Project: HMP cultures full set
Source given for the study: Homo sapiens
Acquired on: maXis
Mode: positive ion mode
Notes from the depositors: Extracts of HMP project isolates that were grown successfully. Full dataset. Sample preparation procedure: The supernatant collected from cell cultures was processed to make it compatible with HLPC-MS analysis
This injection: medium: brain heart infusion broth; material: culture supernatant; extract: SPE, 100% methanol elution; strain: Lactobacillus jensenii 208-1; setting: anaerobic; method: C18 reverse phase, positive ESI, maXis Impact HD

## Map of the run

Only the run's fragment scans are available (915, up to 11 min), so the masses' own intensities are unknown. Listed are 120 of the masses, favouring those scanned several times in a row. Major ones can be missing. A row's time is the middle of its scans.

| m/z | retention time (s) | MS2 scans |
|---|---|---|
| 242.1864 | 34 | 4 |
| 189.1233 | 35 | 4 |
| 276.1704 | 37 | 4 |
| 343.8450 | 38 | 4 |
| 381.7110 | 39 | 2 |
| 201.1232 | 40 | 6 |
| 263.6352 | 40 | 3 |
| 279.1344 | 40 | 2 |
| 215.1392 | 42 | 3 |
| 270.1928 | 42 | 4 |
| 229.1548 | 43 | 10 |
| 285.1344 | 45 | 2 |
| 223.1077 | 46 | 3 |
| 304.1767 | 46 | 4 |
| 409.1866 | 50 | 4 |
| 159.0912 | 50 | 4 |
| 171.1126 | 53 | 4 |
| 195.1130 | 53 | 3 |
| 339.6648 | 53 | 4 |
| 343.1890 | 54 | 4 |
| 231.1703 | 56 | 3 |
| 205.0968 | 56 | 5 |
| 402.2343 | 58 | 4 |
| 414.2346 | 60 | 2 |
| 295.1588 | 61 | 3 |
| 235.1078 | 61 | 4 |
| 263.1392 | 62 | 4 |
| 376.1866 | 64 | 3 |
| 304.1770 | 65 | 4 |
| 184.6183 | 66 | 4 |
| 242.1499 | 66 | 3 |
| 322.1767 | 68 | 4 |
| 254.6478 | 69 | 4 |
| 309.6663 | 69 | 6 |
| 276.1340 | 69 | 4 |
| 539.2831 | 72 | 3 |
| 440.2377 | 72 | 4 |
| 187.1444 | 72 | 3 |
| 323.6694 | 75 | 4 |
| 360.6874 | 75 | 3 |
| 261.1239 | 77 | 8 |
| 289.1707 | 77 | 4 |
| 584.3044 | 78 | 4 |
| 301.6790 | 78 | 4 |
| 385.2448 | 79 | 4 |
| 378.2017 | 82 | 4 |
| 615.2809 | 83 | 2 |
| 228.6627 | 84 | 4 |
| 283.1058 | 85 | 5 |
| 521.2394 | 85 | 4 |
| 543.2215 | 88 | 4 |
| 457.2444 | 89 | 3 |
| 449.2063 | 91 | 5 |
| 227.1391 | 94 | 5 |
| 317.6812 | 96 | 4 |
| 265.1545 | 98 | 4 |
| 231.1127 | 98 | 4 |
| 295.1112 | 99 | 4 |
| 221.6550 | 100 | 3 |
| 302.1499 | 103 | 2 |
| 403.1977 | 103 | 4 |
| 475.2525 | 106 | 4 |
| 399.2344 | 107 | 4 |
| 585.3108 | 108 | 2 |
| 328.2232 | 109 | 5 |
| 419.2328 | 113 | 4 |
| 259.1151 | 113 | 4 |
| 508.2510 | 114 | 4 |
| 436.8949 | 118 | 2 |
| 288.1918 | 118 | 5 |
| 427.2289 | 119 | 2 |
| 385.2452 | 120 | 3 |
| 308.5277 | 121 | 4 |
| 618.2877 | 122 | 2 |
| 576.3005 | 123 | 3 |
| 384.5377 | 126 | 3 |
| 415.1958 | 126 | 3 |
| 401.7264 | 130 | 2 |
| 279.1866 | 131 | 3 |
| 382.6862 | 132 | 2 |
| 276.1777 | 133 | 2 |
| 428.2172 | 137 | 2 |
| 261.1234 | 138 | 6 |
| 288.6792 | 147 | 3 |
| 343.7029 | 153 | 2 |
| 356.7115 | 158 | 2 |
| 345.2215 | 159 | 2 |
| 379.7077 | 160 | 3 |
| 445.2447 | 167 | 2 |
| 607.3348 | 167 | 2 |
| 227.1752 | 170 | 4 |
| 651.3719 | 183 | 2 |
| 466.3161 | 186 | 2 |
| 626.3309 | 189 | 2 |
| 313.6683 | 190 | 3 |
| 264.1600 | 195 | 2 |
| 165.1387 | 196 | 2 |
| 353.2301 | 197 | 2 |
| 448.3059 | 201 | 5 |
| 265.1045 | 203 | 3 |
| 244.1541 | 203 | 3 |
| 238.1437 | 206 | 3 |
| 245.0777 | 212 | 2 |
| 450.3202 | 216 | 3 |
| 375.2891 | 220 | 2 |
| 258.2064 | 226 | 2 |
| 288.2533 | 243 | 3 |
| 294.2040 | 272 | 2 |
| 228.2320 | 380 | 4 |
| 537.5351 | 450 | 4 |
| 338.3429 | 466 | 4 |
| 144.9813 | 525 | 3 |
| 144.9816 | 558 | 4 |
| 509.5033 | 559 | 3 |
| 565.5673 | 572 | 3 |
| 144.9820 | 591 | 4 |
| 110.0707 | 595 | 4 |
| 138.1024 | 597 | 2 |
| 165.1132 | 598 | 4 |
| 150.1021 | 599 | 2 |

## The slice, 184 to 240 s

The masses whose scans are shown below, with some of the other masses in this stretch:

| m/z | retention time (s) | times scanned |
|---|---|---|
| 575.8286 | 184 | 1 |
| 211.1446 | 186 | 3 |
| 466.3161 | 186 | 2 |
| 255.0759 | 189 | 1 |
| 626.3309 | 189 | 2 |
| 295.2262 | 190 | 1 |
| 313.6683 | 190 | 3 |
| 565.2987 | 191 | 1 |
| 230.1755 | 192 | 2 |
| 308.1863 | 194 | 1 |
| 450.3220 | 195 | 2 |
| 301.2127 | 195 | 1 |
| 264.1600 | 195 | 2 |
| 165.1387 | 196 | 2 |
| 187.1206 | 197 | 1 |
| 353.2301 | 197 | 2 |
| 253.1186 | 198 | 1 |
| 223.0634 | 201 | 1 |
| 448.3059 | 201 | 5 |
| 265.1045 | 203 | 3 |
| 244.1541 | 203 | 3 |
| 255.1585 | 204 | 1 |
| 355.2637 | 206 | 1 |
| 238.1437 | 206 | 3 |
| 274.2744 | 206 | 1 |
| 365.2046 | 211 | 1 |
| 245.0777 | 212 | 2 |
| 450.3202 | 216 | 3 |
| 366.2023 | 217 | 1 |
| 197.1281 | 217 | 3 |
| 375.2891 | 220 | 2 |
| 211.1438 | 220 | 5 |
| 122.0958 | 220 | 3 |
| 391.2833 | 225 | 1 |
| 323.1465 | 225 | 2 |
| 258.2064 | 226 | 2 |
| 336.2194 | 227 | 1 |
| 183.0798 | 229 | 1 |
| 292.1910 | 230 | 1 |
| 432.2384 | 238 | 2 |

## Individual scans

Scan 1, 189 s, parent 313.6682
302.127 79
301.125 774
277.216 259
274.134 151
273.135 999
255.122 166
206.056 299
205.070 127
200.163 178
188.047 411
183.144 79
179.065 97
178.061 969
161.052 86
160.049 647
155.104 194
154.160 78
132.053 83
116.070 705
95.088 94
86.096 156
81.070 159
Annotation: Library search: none. No formula scored well. Fragments with one fitting formula: 86.096 C5H12N+, 81.070 C6H9+. Possible markers: 86.096 (leucine or isoleucine immonium).

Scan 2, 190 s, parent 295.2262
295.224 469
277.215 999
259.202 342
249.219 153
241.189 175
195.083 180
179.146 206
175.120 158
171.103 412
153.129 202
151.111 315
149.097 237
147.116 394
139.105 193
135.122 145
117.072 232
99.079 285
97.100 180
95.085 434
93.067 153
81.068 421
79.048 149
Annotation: Assigned product ions: 277.215 C18H29O2+, 147.116 C11H15+, 95.085 C7H11+. Ion formula C18H31O3+; adduct and structure open.

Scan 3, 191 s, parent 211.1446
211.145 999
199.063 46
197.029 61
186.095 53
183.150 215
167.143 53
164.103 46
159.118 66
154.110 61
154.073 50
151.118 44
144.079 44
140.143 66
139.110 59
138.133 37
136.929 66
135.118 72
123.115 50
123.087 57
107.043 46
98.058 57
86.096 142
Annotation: Ion formula C11H19N2O2+; adduct and structure open. A better scan would help confirm this.

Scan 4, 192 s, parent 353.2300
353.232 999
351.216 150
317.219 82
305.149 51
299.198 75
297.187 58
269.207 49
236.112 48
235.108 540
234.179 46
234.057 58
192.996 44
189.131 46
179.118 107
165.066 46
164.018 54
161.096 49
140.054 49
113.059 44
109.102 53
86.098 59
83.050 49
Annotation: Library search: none. No formula scored well. Precursor loses 3 H2O to 299.198. Fragments with one fitting formula: 113.059 C6H9O2+.

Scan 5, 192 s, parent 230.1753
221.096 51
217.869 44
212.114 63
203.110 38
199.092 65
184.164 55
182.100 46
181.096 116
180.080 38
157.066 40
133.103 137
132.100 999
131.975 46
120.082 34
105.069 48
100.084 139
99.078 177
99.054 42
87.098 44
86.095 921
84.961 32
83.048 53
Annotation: Likely formula C12H23NO3 ([M+H]+, ion C12H24NO3+). Estimated probability 0.92. Class: Carboxylic acids and derivatives. A better scan would help confirm this.

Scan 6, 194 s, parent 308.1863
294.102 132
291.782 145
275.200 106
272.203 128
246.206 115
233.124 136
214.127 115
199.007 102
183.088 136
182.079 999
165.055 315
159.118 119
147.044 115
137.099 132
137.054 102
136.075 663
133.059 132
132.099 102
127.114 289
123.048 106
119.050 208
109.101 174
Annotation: Ion formula C17H26NO4+; adduct and structure open. Some main peaks are unassigned, so the spectrum may be mixed.

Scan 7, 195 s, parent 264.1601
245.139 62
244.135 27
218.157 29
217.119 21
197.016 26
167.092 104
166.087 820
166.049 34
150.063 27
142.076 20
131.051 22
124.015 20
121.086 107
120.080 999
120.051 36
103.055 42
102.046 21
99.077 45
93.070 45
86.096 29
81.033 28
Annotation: Ion formula C15H22NO3+; adduct and structure open. A better scan would help confirm this.

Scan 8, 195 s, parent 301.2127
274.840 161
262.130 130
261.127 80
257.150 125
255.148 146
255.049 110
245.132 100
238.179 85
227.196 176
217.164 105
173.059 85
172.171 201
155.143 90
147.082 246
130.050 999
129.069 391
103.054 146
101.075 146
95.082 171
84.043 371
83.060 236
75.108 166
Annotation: Assigned ions: 130.050 C5H8NO3+, 129.069 C10H9+, 83.060 C4H7N2+. [M+H]+ of C15H28N2O4; probably Gln-C10:0, CCCCCCCCCC(=O)NC(CCC(N)=O)C(=O)O or a near isomer.

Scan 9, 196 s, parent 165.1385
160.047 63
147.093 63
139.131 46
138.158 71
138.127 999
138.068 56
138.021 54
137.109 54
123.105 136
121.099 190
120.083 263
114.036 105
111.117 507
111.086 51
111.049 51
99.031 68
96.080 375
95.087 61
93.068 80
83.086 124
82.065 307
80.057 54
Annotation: Likely formula C10H16N2 ([M+H]+, ion C10H17N2+). A better scan would help confirm this. Estimated probability 0.84.

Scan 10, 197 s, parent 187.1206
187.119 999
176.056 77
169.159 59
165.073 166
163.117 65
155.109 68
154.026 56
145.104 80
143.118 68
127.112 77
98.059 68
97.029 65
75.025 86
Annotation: Elutes with scan 9, and together they fit one molecule, C10H16N2, as [M+H]+ there and [M+Na]+ here. The ion is then C10H16N2Na+.

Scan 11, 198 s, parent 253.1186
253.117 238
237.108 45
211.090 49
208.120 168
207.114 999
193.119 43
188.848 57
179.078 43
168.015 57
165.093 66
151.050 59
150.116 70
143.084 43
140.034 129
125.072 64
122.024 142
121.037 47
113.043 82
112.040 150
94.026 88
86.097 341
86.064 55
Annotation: Ion formula C12H17N2O4+; adduct and structure open. A better scan would help confirm this.

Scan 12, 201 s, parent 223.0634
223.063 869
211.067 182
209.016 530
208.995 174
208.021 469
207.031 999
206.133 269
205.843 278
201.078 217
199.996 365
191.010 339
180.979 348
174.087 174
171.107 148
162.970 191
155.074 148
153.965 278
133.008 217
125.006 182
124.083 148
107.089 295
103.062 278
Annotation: Likely siloxane background ion. A better scan would help confirm this. Estimated probability 0.93.

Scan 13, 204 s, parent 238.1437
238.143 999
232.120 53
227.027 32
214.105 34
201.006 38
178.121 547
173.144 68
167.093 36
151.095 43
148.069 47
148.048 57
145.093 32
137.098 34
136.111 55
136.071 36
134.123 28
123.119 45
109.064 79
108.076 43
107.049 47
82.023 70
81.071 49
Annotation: Best ion formula, uncertain: C13H20NO3+. Estimated probability 0.83.

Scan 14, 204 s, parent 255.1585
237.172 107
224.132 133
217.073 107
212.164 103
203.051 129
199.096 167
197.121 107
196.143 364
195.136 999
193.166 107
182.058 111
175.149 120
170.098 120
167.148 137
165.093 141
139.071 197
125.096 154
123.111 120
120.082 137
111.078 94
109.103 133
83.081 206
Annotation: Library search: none. No formula scored well. Precursor loses C4H8 to 199.096, C2H4O2 to 195.136.

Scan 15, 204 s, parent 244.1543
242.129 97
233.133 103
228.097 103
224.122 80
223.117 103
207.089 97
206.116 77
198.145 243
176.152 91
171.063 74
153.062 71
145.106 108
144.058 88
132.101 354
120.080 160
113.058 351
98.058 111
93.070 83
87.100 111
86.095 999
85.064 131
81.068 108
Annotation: Ion formula C12H22NO4+; adduct and structure open.

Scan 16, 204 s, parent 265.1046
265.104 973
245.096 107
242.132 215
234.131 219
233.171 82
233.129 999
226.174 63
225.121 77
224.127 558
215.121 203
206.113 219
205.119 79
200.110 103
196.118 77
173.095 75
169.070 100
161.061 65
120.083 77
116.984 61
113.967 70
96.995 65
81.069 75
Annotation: Best ion formula, uncertain: C12H18NaO5+. This spectrum alone may not be enough to confirm it. Some main peaks are unassigned, so the spectrum may be mixed.

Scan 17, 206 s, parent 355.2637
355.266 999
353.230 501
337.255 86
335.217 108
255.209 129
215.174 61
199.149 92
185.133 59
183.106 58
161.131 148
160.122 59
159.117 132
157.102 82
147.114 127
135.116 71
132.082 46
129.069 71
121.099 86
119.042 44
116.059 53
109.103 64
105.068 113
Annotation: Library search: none. No formula scored well. Fragments with one fitting formula: 161.131 C12H17+, 135.116 C10H15+.

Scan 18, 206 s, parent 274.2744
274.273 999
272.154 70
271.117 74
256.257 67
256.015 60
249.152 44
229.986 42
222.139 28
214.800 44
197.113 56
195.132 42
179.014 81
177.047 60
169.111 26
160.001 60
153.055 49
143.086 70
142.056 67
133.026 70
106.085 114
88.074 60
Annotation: Ion formula C16H36NO2+; adduct and structure open. A better scan would help confirm this.

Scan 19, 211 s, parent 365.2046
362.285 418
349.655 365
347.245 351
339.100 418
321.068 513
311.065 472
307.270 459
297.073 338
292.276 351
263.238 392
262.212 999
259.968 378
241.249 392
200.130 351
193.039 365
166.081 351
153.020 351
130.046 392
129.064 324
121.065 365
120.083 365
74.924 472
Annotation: Best ion formula, uncertain: C17H30N2NaO5+. This ion alone may not settle the call.

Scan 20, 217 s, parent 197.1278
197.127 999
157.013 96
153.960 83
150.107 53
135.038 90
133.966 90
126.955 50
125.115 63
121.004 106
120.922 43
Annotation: Best ion formula, uncertain: C10H17N2O2+. A better scan would help confirm this.

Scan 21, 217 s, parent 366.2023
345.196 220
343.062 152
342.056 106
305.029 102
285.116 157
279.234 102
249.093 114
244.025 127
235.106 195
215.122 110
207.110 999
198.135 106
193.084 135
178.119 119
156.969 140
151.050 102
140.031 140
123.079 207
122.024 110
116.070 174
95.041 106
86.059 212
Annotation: Assigned ions: 235.106 C12H15N2O3+, 123.079 C8H11O+, 86.059 C4H8NO+. Likely formula C18H27N3O5 ([M+H]+, ion C18H28N3O5+). Estimated probability 0.80.
Structure candidates for C18H27N3O5 [M+H]+, most likely first:
CCCC(NC(=O)C(NC(=O)c1cc[n+]([O-])cc1)C(C)CC)C(=O)OC 0.05
Ser-Phe-Leu, CC(C)CC(NC(=O)C(Cc1ccccc1)NC(=O)C(N)CO)C(=O)O 0.04
Ser-Phe-Ile, CCC(C)C(NC(=O)C(Cc1ccccc1)NC(=O)C(N)CO)C(=O)O 0.04
Ala-Tyr-Ile, CCC(C)C(NC(=O)C(Cc1ccc(O)cc1)NC(=O)C(C)N)C(=O)O 0.04
Tyr-Ala-Ile, CCC(C)C(NC(=O)C(C)NC(=O)C(N)Cc1ccc(O)cc1)C(=O)O 0.03
none of these 0.80

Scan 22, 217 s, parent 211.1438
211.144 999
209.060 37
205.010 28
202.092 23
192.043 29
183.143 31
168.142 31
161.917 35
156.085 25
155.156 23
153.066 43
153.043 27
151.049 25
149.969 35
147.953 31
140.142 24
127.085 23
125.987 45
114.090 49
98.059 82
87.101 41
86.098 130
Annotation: Fragment formulas: 114.090 C6H12NO+, 98.059 C5H8NO+. Best ion formula, uncertain: C11H19N2O2+.

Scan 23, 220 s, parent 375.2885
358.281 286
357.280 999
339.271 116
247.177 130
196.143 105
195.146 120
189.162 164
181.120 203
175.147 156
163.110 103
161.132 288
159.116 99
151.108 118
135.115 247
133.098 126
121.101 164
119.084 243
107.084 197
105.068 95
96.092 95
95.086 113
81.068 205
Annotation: Ion formula C24H39O3+; adduct and structure open.

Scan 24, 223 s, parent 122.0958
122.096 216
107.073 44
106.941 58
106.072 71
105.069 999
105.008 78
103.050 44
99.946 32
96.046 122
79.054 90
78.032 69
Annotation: Ion formula C8H12N+; adduct and structure open. A better scan would help confirm this. Estimated probability 0.97.

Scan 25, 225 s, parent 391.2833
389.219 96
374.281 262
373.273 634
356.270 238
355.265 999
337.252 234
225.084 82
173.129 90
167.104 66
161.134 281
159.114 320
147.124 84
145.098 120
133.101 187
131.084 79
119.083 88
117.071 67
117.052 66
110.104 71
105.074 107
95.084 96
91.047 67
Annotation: Peaks explained: 373.273 C24H37O3+, 337.252 C24H33O+, 133.101 C10H13+. Ion formula C24H39O4+; adduct and structure open.

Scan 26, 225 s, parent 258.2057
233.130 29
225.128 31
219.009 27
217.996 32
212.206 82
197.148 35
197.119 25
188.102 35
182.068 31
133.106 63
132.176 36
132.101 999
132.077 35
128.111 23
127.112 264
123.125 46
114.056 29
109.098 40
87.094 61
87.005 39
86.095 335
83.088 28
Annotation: Likely formula C14H27NO3 ([M+H]+, ion C14H28NO3+). Estimated probability 0.91. Class: Carboxylic acids and derivatives. A better scan would help confirm this.
Structure candidates for C14H27NO3 [M+H]+, most likely first:
Leu-C8:0, CCCCCCCC(=O)NC(CC(C)C)C(=O)O 0.19
2-(3,5-dimethylhexanoylamino)hexanoic acid, CCCCC(NC(=O)CC(C)CC(C)C)C(=O)O 0.03
none of these 0.78

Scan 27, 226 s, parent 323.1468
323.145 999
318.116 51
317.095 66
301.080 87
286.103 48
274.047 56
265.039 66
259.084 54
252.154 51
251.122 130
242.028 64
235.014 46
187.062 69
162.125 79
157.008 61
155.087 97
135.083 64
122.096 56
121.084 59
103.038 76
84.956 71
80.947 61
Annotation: Best ion formula, uncertain: C15H24NaO6+. This ion alone may not settle the call.

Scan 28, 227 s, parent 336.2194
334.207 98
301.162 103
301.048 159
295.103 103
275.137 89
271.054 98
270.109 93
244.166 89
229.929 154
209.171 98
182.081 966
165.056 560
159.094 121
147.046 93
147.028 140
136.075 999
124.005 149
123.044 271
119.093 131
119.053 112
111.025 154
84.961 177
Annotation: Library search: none. No formula scored well. Fragments with one fitting formula: 136.075 C8H10NO+, 123.044 C7H7O2+. Possible markers: 136.075 (tyrosine immonium).

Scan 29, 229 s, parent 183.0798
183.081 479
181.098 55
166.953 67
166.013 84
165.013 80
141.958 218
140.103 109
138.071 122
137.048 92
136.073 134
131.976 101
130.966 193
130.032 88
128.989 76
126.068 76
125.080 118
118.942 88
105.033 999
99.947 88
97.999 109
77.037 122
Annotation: Tentatively Benzophenone, O=C(c1ccccc1)c1ccccc1 or a related isomer (C13H10O, [M+H]+).

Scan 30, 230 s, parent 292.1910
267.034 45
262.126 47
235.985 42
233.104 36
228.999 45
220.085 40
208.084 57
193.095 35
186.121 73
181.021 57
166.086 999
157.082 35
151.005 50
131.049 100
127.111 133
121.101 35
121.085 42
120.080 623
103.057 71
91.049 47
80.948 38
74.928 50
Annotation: Tentatively Phe-C8:0, CCCCCCCC(=O)NC(Cc1ccccc1)C(=O)O or a related isomer (C17H25NO3, [M+H]+). A better scan would help confirm this. Estimated probability 0.67.
Structure candidates for C17H25NO3 [M+H]+, most likely first:
Phe-C8:0, CCCCCCCC(=O)NC(Cc1ccccc1)C(=O)O 0.47
none of these 0.53

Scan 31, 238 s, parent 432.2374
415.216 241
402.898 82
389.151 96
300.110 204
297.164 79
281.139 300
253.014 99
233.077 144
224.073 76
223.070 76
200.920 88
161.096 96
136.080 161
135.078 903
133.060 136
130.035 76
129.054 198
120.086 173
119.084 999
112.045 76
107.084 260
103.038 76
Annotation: Fragment formulas: 300.110 C17H15N3NaO+, 281.139 C16H17N4O+, 161.096 C11H13O+, 135.078 C7H12NaO+. Best ion formula, uncertain: C23H31N5NaO2+.

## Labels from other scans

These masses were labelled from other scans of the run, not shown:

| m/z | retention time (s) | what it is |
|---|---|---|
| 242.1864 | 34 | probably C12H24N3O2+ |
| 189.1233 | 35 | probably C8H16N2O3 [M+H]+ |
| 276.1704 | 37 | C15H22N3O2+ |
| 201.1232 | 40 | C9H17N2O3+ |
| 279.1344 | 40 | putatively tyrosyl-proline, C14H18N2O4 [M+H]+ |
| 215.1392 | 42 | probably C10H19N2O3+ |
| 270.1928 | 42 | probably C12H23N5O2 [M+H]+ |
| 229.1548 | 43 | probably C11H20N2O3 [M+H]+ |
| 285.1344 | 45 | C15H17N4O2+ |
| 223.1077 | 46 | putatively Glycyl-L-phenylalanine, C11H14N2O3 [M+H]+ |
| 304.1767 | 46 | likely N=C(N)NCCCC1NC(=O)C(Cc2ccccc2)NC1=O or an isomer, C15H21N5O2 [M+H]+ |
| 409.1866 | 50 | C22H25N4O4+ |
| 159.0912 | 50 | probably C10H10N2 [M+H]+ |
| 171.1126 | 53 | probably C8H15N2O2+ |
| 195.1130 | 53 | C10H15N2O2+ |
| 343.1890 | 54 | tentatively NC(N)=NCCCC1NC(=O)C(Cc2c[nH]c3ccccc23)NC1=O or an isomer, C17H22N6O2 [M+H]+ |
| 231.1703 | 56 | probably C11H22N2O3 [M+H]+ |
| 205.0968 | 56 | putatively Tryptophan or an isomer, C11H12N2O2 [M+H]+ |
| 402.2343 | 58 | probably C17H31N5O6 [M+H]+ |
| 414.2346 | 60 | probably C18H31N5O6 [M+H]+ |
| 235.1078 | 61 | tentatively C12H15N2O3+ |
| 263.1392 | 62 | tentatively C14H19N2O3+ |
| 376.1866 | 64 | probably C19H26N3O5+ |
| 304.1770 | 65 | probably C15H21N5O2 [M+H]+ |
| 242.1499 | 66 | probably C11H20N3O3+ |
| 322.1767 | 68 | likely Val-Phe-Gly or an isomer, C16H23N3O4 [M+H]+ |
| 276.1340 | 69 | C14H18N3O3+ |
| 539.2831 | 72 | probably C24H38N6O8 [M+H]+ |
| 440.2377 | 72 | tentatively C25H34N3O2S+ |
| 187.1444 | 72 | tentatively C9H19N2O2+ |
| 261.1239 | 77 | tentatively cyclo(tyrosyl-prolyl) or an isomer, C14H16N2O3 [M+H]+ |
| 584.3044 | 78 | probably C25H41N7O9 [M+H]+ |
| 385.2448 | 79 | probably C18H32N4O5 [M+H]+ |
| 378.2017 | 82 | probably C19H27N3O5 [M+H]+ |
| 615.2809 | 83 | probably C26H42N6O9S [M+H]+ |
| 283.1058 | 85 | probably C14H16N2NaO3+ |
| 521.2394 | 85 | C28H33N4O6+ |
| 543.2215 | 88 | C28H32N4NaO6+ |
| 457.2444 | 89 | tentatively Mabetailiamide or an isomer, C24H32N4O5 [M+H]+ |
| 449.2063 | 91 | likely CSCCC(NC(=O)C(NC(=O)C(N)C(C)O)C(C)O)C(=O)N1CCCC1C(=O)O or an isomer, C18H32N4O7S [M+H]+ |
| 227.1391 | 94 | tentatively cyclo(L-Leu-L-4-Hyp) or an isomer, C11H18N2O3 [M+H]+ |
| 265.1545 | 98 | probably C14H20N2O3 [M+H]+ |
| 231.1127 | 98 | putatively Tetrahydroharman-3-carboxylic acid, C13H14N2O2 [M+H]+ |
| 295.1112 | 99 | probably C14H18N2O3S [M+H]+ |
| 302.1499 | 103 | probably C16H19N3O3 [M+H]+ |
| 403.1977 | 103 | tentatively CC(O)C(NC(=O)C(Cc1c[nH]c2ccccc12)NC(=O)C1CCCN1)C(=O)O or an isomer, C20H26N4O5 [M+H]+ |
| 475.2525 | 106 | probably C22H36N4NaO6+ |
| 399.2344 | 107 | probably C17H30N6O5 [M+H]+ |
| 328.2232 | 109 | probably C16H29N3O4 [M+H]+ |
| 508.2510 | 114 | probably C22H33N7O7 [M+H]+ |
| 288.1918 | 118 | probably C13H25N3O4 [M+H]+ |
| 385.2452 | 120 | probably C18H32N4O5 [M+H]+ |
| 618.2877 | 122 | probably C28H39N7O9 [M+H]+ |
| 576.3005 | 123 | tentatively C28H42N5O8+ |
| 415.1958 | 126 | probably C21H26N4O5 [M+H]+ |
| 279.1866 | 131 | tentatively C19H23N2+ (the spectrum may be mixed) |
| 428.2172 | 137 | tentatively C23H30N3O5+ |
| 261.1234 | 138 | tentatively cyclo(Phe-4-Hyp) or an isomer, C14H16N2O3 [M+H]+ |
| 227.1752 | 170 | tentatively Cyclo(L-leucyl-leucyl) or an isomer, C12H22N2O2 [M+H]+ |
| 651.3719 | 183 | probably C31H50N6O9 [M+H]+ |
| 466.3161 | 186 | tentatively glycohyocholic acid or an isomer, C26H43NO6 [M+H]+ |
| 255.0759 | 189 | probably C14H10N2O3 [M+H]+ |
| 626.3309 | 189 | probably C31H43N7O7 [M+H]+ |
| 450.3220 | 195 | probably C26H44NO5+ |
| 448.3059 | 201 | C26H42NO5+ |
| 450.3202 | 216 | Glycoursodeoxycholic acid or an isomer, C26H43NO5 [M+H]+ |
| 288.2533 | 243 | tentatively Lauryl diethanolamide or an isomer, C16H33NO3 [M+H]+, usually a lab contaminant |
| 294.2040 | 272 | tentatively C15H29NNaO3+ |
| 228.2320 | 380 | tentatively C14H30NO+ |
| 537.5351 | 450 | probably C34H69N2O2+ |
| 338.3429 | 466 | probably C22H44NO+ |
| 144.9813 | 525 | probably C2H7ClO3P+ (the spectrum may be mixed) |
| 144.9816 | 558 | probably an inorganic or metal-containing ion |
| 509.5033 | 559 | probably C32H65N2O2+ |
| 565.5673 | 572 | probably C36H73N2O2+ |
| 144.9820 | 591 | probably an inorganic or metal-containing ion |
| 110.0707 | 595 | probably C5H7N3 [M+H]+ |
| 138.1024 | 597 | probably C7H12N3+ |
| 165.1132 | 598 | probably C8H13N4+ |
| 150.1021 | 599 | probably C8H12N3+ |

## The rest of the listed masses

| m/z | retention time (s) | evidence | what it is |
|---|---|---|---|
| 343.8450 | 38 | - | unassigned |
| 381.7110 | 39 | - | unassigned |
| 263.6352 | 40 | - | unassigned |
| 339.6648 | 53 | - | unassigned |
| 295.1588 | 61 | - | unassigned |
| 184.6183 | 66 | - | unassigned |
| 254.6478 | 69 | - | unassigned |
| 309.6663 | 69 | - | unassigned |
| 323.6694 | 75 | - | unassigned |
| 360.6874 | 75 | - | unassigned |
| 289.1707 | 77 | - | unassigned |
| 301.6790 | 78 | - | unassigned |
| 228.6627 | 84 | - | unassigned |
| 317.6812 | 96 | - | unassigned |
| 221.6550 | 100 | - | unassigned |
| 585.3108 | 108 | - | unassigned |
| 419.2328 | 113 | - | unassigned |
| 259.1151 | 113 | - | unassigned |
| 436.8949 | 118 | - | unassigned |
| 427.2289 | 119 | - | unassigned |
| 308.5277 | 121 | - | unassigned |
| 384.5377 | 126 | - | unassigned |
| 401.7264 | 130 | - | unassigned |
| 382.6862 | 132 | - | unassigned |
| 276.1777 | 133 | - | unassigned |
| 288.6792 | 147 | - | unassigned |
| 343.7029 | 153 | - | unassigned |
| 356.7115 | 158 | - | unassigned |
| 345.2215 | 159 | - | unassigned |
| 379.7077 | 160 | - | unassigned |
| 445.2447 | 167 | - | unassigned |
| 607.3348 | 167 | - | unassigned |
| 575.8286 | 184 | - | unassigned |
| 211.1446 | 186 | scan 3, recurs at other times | probably C11H19N2O2+ (perhaps background, or a peak's tail) |
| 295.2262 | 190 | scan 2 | probably C18H31O3+ |
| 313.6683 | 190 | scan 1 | unassigned |
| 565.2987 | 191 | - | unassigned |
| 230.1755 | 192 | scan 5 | probably C12H23NO3 [M+H]+ |
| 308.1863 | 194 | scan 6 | probably C17H26NO4+ (the spectrum may be mixed) |
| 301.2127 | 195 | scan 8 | likely Gln-C10:0 or an isomer, C15H28N2O4 [M+H]+ |
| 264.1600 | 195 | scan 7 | probably C15H22NO3+ |
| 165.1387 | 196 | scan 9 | probably C10H16N2 [M+H]+ |
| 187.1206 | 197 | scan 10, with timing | probably [M+Na]+ of the molecule that gives 165.1387 (C10H16N2) |
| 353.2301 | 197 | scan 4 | unassigned |
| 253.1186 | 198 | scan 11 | probably C12H17N2O4+ |
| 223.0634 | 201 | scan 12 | probably a siloxane background ion |
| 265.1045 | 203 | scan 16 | tentatively C12H18NaO5+ (the spectrum may be mixed) |
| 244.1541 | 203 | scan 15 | probably C12H22NO4+ |
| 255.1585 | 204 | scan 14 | unassigned |
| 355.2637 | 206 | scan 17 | unassigned |
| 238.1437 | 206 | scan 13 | tentatively C13H20NO3+ |
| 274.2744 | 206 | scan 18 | probably C16H36NO2+ |
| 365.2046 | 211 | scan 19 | tentatively C17H30N2NaO5+ |
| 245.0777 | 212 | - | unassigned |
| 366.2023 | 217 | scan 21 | probably C18H27N3O5 [M+H]+ |
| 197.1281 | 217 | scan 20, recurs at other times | tentatively C10H17N2O2+ (perhaps background, or a peak's tail) |
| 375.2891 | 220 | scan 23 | probably C24H39O3+ |
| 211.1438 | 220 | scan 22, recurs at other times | tentatively C11H19N2O2+ (perhaps background, or a peak's tail) |
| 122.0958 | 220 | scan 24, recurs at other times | probably C8H12N+ (perhaps background, or a peak's tail) |
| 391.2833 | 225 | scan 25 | probably C24H39O4+ |
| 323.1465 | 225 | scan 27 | tentatively C15H24NaO6+ |
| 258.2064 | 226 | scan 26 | probably C14H27NO3 [M+H]+ |
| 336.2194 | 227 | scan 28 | unassigned |
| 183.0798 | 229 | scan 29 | tentatively Benzophenone or an isomer, C13H10O [M+H]+, usually a lab contaminant |
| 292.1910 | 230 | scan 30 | tentatively Phe-C8:0 or an isomer, C17H25NO3 [M+H]+ |
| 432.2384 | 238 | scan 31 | tentatively C23H31N5NaO2+ |

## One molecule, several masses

- At 196 s, 2 masses probably come from one molecule, C10H16N2: 165.1387 [M+H]+ and 187.1206 [M+Na]+.